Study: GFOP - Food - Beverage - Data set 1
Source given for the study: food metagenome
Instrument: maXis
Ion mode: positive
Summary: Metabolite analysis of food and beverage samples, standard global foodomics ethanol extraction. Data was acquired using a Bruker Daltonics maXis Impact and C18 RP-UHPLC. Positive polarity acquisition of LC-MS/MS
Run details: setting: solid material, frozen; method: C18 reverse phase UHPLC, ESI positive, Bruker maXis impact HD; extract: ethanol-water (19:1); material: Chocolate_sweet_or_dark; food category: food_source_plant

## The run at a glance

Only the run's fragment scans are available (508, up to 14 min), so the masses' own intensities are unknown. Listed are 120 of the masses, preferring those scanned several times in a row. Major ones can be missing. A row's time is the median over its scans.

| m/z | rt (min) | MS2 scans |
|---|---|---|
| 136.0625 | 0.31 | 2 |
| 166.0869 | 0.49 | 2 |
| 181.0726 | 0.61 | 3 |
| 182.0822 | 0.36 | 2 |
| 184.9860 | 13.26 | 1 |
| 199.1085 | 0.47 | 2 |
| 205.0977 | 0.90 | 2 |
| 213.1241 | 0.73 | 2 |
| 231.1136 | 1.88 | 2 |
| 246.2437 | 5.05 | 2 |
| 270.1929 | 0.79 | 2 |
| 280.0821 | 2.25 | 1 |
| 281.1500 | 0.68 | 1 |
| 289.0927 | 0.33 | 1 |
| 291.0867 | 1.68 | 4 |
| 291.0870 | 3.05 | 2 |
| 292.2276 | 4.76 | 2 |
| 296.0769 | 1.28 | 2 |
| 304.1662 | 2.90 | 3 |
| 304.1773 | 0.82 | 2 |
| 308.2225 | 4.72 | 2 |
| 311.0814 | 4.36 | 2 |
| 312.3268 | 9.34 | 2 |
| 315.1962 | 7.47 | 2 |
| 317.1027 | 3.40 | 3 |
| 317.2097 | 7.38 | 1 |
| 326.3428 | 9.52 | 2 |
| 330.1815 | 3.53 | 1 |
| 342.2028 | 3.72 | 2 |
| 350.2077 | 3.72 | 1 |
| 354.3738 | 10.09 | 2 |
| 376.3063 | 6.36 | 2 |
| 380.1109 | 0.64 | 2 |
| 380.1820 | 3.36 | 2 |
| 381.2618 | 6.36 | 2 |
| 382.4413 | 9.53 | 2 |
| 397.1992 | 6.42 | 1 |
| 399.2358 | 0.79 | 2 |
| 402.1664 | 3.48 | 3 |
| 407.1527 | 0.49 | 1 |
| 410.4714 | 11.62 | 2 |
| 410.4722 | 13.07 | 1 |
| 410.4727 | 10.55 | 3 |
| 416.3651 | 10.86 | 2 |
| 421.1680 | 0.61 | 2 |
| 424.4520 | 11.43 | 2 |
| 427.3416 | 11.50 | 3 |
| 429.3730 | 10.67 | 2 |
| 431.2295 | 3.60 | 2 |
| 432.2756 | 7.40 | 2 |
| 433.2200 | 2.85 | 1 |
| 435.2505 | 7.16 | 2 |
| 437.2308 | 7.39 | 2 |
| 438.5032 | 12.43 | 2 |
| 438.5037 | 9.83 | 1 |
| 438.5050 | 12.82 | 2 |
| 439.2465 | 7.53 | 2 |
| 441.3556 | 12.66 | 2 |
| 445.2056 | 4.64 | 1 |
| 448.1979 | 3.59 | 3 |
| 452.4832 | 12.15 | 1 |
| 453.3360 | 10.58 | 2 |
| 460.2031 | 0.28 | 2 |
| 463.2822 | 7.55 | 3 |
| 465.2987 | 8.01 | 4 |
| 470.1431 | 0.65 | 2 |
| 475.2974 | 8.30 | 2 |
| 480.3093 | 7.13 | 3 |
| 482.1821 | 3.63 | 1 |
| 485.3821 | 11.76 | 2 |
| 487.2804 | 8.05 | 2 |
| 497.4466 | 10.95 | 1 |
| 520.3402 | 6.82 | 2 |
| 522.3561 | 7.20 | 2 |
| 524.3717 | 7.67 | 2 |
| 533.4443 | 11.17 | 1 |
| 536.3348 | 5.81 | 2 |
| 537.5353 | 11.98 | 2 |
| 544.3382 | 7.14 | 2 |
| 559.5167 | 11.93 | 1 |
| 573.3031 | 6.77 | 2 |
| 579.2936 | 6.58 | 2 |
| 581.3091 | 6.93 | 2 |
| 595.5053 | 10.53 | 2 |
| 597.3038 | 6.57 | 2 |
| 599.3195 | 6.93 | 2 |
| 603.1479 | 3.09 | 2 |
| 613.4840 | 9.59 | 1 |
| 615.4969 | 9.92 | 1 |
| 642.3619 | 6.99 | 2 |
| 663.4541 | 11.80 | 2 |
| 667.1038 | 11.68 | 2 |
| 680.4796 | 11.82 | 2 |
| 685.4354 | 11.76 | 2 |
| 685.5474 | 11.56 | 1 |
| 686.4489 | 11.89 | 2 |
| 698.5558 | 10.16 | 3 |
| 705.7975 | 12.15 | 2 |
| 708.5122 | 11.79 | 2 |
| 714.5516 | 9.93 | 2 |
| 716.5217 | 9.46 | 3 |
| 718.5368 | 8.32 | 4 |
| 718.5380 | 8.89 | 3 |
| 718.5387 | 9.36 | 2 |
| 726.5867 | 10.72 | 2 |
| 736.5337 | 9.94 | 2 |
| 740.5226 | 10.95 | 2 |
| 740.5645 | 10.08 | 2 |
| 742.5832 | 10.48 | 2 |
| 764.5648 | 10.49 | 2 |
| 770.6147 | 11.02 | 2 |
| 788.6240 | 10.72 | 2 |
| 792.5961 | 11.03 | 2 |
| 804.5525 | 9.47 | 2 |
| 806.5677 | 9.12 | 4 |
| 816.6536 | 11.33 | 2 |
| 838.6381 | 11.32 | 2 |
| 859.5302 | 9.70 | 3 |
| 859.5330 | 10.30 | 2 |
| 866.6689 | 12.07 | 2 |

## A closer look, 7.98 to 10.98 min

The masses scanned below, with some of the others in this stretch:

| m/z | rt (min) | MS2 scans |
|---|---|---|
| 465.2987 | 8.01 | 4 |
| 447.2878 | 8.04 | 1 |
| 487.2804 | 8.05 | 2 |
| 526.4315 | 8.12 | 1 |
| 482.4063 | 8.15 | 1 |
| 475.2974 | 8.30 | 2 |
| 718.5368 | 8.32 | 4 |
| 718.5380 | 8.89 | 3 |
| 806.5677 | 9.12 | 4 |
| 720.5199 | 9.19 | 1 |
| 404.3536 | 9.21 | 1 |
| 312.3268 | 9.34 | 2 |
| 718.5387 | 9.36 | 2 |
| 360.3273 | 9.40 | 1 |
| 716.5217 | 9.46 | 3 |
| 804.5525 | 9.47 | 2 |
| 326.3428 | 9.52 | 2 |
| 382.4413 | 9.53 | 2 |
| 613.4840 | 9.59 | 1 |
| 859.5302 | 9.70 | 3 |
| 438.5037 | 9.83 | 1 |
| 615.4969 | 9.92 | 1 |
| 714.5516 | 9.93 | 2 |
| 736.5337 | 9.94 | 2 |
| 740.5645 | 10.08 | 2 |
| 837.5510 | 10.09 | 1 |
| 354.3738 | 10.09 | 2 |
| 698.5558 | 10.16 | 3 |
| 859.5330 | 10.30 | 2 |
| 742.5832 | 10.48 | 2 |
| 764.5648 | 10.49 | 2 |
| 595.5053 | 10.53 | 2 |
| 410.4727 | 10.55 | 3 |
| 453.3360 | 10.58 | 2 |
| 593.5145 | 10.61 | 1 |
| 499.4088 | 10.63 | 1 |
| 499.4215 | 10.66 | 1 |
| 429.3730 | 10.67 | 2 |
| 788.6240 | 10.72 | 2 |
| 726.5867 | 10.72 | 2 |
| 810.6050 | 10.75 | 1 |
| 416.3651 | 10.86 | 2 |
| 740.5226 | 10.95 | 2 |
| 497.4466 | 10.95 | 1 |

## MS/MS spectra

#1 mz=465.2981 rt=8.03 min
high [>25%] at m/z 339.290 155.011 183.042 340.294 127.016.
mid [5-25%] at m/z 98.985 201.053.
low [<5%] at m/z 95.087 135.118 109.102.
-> C23H46O7P+; most likely C23H45O7P as [M+H]+. No structure assigned. Confidence 0.97.
Possible structures for C23H45O7P [M+H]+ (probability): 48% CCCCCCCCC=CCCCCCCCC(=O)OCC(O)COP(=O)(O)OCC; 19% CCCCCCCCC=CCCCCCCCC(=O)OCC(O)COP(=O)(OC)OC; 33% something else

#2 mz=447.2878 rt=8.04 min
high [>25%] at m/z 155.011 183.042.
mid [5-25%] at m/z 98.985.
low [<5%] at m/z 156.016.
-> Comes out with scan 1, and the two masses fit one molecule, C23H45O7P, as [M+H]+ there and [M+H-H2O]+ here. Tentatively the lipid LPA 20:1 (C23H45O7P, [M+H-H2O]+). This ion alone may not settle the call. Confidence 0.56.

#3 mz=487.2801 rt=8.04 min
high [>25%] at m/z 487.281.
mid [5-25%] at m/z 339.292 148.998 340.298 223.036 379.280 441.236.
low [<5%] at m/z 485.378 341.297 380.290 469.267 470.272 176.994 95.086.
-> Comes out with scan 1, and together they fit one molecule, C23H45O7P, as [M+H]+ there and [M+Na]+ here. So this ion is probably C23H45NaO7P+.

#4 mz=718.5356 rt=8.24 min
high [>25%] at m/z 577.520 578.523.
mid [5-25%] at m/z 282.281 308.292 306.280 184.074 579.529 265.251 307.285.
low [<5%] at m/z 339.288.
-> The ion is C39H77NO8P+. Confidence 1.00. Class: Glycerophospholipids.

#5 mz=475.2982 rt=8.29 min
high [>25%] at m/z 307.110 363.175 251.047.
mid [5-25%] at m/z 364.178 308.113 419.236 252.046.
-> C28H44O4P+; most likely C28H43O4P as [M+H]+. No structure assigned. Confidence 0.90.

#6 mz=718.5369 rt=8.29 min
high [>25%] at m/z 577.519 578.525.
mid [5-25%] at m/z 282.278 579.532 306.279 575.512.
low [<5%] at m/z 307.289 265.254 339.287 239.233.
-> phosphatidylethanolamine; PE 34:1; C39H76NO8P; [M+H]+. Only the total of carbons and double bonds is known.

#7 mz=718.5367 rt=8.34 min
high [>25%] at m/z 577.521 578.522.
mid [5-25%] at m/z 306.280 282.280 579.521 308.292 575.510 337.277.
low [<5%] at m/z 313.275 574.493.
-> PE 34:1, C39H76NO8P, [M+H]+; phosphatidylethanolamine by its class-specific fragments. Only the total of carbons and double bonds is known.

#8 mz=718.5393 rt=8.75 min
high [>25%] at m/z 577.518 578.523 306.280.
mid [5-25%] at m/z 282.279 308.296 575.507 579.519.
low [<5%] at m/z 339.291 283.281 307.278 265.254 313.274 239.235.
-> Fragments are those of a phosphatidylethanolamine. Mass fits PE 34:1, C39H76NO8P, as [M+H]+.

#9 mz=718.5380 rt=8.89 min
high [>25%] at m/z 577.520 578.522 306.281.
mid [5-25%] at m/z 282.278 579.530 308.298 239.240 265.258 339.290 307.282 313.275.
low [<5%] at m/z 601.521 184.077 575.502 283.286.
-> [M+H]+ of PE 34:1, C39H76NO8P (rule-based lipid annotation). Only the total of carbons and double bonds is known.

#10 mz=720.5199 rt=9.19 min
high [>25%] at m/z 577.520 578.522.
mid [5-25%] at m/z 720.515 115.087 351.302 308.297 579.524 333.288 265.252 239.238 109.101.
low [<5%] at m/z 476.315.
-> Best ion formula, uncertain: C38H75NO9P+. Confidence 0.63.

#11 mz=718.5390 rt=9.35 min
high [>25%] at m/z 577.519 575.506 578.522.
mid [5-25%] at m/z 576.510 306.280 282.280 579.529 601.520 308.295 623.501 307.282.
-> [M+H]+ of PE 34:1, C39H76NO8P (rule-based lipid annotation).

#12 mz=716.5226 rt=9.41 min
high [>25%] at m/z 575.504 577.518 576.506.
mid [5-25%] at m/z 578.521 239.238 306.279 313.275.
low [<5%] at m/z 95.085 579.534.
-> phosphatidylethanolamine; PE 34:2; C39H74NO8P; [M+H]+.

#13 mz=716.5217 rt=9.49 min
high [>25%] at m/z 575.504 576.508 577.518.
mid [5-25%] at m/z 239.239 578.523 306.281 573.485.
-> Lipid: PE 34:2 (C39H74NO8P, [M+H]+).

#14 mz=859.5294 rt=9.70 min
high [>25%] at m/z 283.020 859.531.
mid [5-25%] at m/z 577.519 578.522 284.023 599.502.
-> C43H81NaO13P+; most likely C43H81O13P as [M+Na]+. No structure assigned. Confidence 0.97. Class: Glycerophospholipids.

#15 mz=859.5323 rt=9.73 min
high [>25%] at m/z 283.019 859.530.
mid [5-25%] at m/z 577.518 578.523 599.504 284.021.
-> C43H81NaO13P+; most likely C43H81O13P as [M+Na]+. No structure assigned. Confidence 0.97.

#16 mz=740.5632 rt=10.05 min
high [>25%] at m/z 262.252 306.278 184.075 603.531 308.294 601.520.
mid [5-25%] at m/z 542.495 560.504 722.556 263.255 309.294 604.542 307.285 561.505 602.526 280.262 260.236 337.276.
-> Lipid: PC O-34:4 (C42H78NO7P, [M+H]+).

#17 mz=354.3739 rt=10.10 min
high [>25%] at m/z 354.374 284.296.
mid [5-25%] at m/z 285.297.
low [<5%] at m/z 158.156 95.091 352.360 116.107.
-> C23H48NO+; most likely C23H47NO as [M+H]+. No structure assigned. Confidence 0.97.

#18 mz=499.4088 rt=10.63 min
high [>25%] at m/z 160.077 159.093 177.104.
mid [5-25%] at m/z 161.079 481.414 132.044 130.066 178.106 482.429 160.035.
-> By mass alone: 159.093 C10H11N2+, 130.066 C9H8N+. Often a marker: 159.093 (tryptophan immonium); isomers are possible. No formula scored well. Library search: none.

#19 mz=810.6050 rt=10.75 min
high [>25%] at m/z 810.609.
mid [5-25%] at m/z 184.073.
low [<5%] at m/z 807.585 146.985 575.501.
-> The ion is C46H85NO8P+. A better scan would help confirm this.

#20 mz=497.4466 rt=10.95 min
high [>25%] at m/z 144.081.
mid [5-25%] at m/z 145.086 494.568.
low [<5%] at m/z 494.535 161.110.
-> [M+H]+ of C33H56N2O; a weak lead is Tricosanoic acid tryptamide, CCCCCCCCCCCCCCCCCCCCCCC(=O)NCCc1c[nH]c2ccccc12 or something close to it. Confidence 0.61. Class: Indoles and derivatives.

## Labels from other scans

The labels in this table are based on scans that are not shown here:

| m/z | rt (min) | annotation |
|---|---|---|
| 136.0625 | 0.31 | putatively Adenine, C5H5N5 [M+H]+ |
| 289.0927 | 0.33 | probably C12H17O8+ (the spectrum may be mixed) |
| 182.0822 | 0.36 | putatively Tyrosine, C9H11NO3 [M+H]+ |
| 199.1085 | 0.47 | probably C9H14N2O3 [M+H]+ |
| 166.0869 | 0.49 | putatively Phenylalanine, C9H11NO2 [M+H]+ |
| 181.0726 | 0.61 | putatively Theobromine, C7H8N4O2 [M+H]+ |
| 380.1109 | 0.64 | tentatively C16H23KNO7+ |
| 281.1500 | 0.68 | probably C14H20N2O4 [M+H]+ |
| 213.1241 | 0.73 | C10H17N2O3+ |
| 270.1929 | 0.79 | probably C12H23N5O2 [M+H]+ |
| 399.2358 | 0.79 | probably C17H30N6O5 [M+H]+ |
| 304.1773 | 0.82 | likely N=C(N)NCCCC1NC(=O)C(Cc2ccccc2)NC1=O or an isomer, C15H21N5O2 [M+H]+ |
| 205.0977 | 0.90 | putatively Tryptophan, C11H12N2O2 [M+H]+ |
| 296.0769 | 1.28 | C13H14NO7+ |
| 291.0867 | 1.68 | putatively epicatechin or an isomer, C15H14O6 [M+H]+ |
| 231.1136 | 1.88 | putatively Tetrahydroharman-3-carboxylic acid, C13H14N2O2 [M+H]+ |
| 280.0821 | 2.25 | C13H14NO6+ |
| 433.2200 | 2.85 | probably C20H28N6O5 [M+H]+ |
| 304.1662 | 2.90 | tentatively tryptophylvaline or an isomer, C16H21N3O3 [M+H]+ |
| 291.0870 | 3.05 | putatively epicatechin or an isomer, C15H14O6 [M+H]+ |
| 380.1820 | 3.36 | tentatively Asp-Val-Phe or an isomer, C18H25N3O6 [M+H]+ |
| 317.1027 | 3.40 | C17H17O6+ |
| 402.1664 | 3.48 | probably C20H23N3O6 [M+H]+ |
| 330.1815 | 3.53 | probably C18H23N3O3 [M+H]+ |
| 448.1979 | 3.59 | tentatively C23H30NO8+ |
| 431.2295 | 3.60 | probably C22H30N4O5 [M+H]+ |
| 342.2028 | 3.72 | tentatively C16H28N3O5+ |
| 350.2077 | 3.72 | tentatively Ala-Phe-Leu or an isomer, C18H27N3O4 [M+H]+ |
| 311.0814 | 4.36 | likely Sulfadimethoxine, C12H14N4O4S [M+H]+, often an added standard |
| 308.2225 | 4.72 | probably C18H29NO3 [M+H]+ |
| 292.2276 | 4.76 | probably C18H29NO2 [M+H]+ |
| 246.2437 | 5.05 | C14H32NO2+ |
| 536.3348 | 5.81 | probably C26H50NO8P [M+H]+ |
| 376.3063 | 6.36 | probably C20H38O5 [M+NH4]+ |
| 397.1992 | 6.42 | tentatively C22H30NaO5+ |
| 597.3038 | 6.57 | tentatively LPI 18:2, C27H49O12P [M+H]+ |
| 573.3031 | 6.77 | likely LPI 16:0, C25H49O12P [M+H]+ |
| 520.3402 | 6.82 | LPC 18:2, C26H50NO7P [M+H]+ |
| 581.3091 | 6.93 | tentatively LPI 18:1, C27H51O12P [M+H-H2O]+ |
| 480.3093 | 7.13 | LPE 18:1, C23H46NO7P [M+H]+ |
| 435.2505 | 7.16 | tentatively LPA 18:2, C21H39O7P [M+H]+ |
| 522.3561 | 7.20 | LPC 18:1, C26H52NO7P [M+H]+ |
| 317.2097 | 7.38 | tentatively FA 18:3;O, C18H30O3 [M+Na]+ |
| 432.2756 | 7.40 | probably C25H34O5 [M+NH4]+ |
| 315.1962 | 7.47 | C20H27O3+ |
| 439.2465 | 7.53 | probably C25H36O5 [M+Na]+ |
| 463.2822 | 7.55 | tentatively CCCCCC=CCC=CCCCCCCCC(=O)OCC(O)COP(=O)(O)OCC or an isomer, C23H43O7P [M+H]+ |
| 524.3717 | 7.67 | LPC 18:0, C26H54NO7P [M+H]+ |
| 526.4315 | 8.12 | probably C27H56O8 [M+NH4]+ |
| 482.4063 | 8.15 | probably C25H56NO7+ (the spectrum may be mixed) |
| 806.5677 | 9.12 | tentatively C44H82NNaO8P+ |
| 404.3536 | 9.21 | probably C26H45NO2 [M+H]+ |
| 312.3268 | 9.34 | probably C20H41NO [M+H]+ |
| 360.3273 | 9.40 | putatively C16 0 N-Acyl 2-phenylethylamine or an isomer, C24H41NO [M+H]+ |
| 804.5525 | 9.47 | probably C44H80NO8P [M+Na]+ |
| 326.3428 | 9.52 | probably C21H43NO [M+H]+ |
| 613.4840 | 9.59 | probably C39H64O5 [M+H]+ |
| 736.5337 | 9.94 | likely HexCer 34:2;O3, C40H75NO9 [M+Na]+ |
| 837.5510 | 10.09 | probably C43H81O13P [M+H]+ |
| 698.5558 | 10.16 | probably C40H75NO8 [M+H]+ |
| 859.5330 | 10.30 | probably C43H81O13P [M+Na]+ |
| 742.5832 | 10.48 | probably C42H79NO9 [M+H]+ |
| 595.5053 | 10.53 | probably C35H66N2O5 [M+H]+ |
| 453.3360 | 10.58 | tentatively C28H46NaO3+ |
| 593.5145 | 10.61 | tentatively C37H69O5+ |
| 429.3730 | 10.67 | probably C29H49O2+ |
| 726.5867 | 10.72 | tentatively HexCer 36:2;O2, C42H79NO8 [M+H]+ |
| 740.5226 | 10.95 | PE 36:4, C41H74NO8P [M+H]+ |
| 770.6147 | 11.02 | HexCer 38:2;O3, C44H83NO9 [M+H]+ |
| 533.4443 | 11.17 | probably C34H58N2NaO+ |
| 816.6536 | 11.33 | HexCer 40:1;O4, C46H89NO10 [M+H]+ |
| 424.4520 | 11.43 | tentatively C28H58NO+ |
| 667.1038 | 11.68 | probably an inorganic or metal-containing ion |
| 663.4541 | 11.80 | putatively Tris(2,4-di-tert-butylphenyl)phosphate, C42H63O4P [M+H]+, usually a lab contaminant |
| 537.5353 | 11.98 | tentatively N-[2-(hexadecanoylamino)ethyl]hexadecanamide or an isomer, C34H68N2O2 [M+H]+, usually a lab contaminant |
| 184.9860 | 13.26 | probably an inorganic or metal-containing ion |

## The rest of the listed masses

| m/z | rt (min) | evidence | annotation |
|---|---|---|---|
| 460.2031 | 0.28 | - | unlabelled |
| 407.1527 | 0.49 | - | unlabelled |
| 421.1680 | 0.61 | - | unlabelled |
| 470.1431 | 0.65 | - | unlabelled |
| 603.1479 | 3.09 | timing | probably [2M+Na]+ of the molecule that gives 291.0870 (putatively epicatechin or an isomer) |
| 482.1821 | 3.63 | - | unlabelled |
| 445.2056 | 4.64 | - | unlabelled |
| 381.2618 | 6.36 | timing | probably [M+Na]+ of the molecule that gives 376.3063 (C20H38O5) |
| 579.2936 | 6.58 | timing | probably [M+H-H2O]+ of the molecule that gives 597.3038 (tentatively LPI 18:2) |
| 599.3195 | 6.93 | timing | probably [M+H]+ of the molecule that gives 581.3091 (tentatively LPI 18:1) |
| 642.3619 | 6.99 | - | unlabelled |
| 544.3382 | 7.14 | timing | probably [M+Na]+ of the molecule that gives 522.3561 (LPC 18:1) |
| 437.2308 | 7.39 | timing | probably [M+Na]+ of the molecule that gives 432.2756 (C25H34O5) |
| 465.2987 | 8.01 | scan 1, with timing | probably [M+H]+ of the molecule that gives 447.2878 (tentatively LPA 20:1) |
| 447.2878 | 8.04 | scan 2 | tentatively LPA 20:1, C23H45O7P [M+H-H2O]+ |
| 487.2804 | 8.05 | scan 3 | probably C23H45O7P [M+Na]+ |
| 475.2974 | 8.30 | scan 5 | probably C28H43O4P [M+H]+ |
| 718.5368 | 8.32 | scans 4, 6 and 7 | PE 34:1, C39H76NO8P [M+H]+ |
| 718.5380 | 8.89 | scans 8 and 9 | PE 34:1, C39H76NO8P [M+H]+ |
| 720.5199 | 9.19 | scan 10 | tentatively C38H75NO9P+ |
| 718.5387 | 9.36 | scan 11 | PE 34:1, C39H76NO8P [M+H]+ |
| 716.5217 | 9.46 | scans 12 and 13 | PE 34:2, C39H74NO8P [M+H]+ |
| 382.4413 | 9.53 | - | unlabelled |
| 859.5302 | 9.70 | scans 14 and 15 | probably C43H81O13P [M+Na]+ |
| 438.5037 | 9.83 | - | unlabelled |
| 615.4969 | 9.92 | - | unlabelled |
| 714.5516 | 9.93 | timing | probably [M+H]+ of the molecule that gives 736.5337 (likely HexCer 34:2;O3) |
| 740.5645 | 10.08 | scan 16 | PC O-34:4, C42H78NO7P [M+H]+ |
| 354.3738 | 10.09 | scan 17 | probably C23H47NO [M+H]+ |
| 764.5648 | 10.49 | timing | probably [M+Na]+ of the molecule that gives 742.5832 (C42H79NO9) |
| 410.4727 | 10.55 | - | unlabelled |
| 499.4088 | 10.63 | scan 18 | unlabelled |
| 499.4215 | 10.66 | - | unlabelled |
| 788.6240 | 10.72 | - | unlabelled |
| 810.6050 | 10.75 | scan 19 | probably C46H85NO8P+ |
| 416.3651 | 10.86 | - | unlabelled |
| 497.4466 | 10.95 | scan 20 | tentatively Tricosanoic acid tryptamide or an isomer, C33H56N2O [M+H]+ |
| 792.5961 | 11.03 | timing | probably [M+Na]+ of the molecule that gives 770.6147 (HexCer 38:2;O3) |
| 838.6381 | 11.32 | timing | probably [M+Na]+ of the molecule that gives 816.6536 (HexCer 40:1;O4) |
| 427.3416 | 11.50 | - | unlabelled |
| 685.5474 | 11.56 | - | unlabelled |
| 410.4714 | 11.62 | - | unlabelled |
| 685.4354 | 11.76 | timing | probably [M+Na]+ of the molecule that gives 663.4541 (putatively Tris(2,4-di-tert-butylphenyl)phosphate), usually a lab contaminant |
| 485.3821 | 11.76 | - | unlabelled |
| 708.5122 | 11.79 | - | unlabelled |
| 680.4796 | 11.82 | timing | probably [M+NH4]+ of the molecule that gives 663.4541 (putatively Tris(2,4-di-tert-butylphenyl)phosphate), usually a lab contaminant |
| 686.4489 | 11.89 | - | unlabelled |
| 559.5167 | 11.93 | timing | probably [M+Na]+ of the molecule that gives 537.5353 (tentatively N-[2-(hexadecanoylamino)ethyl]hexadecanamide or an isomer), usually a lab contaminant |
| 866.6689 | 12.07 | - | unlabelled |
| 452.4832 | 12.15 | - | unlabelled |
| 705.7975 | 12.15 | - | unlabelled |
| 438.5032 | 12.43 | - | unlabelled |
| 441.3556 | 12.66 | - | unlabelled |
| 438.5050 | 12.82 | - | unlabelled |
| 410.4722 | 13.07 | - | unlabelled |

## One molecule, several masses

- At 3.05 min, 2 masses probably come from one molecule, putatively epicatechin or an isomer (C15H14O6): 291.0870 [M+H]+ and 603.1479 [2M+Na]+.
- At 6.36 min, 2 masses probably come from one molecule, C20H38O5: 376.3063 [M+NH4]+ and 381.2618 [M+Na]+.
- At 6.57 min, 2 masses probably come from one molecule, tentatively LPI 18:2 (C27H49O12P): 597.3038 [M+H]+ and 579.2936 [M+H-H2O]+.
- At 6.93 min, 2 masses probably come from one molecule, tentatively LPI 18:1 (C27H51O12P): 581.3091 [M+H-H2O]+ and 599.3195 [M+H]+.
- At 7.20 min, 2 masses probably come from one molecule, LPC 18:1 (C26H52NO7P): 522.3561 [M+H]+ and 544.3382 [M+Na]+.
- At 7.40 min, 2 masses probably come from one molecule, C25H34O5: 432.2756 [M+NH4]+ and 437.2308 [M+Na]+.
- At 8.04 min, 2 masses probably come from one molecule, tentatively LPA 20:1 (C23H45O7P): 447.2878 [M+H-H2O]+ and 465.2987 [M+H]+.
- At 9.94 min, 2 masses probably come from one molecule, likely HexCer 34:2;O3 (C40H75NO9): 736.5337 [M+Na]+ and 714.5516 [M+H]+.
- At 10.48 min, 2 masses probably come from one molecule, C42H79NO9: 742.5832 [M+H]+ and 764.5648 [M+Na]+.
- At 11.02 min, 2 masses probably come from one molecule, HexCer 38:2;O3 (C44H83NO9): 770.6147 [M+H]+ and 792.5961 [M+Na]+.
- At 11.33 min, 2 masses probably come from one molecule, HexCer 40:1;O4 (C46H89NO10): 816.6536 [M+H]+ and 838.6381 [M+Na]+.
- At 11.80 min, 3 masses probably come from one molecule, putatively Tris(2,4-di-tert-butylphenyl)phosphate (C42H63O4P), usually a lab contaminant: 663.4541 [M+H]+, 685.4354 [M+Na]+ and 680.4796 [M+NH4]+.
- At 11.98 min, 2 masses probably come from one molecule, tentatively N-[2-(hexadecanoylamino)ethyl]hexadecanamide or an isomer (C34H68N2O2), usually a lab contaminant: 537.5353 [M+H]+ and 559.5167 [M+Na]+.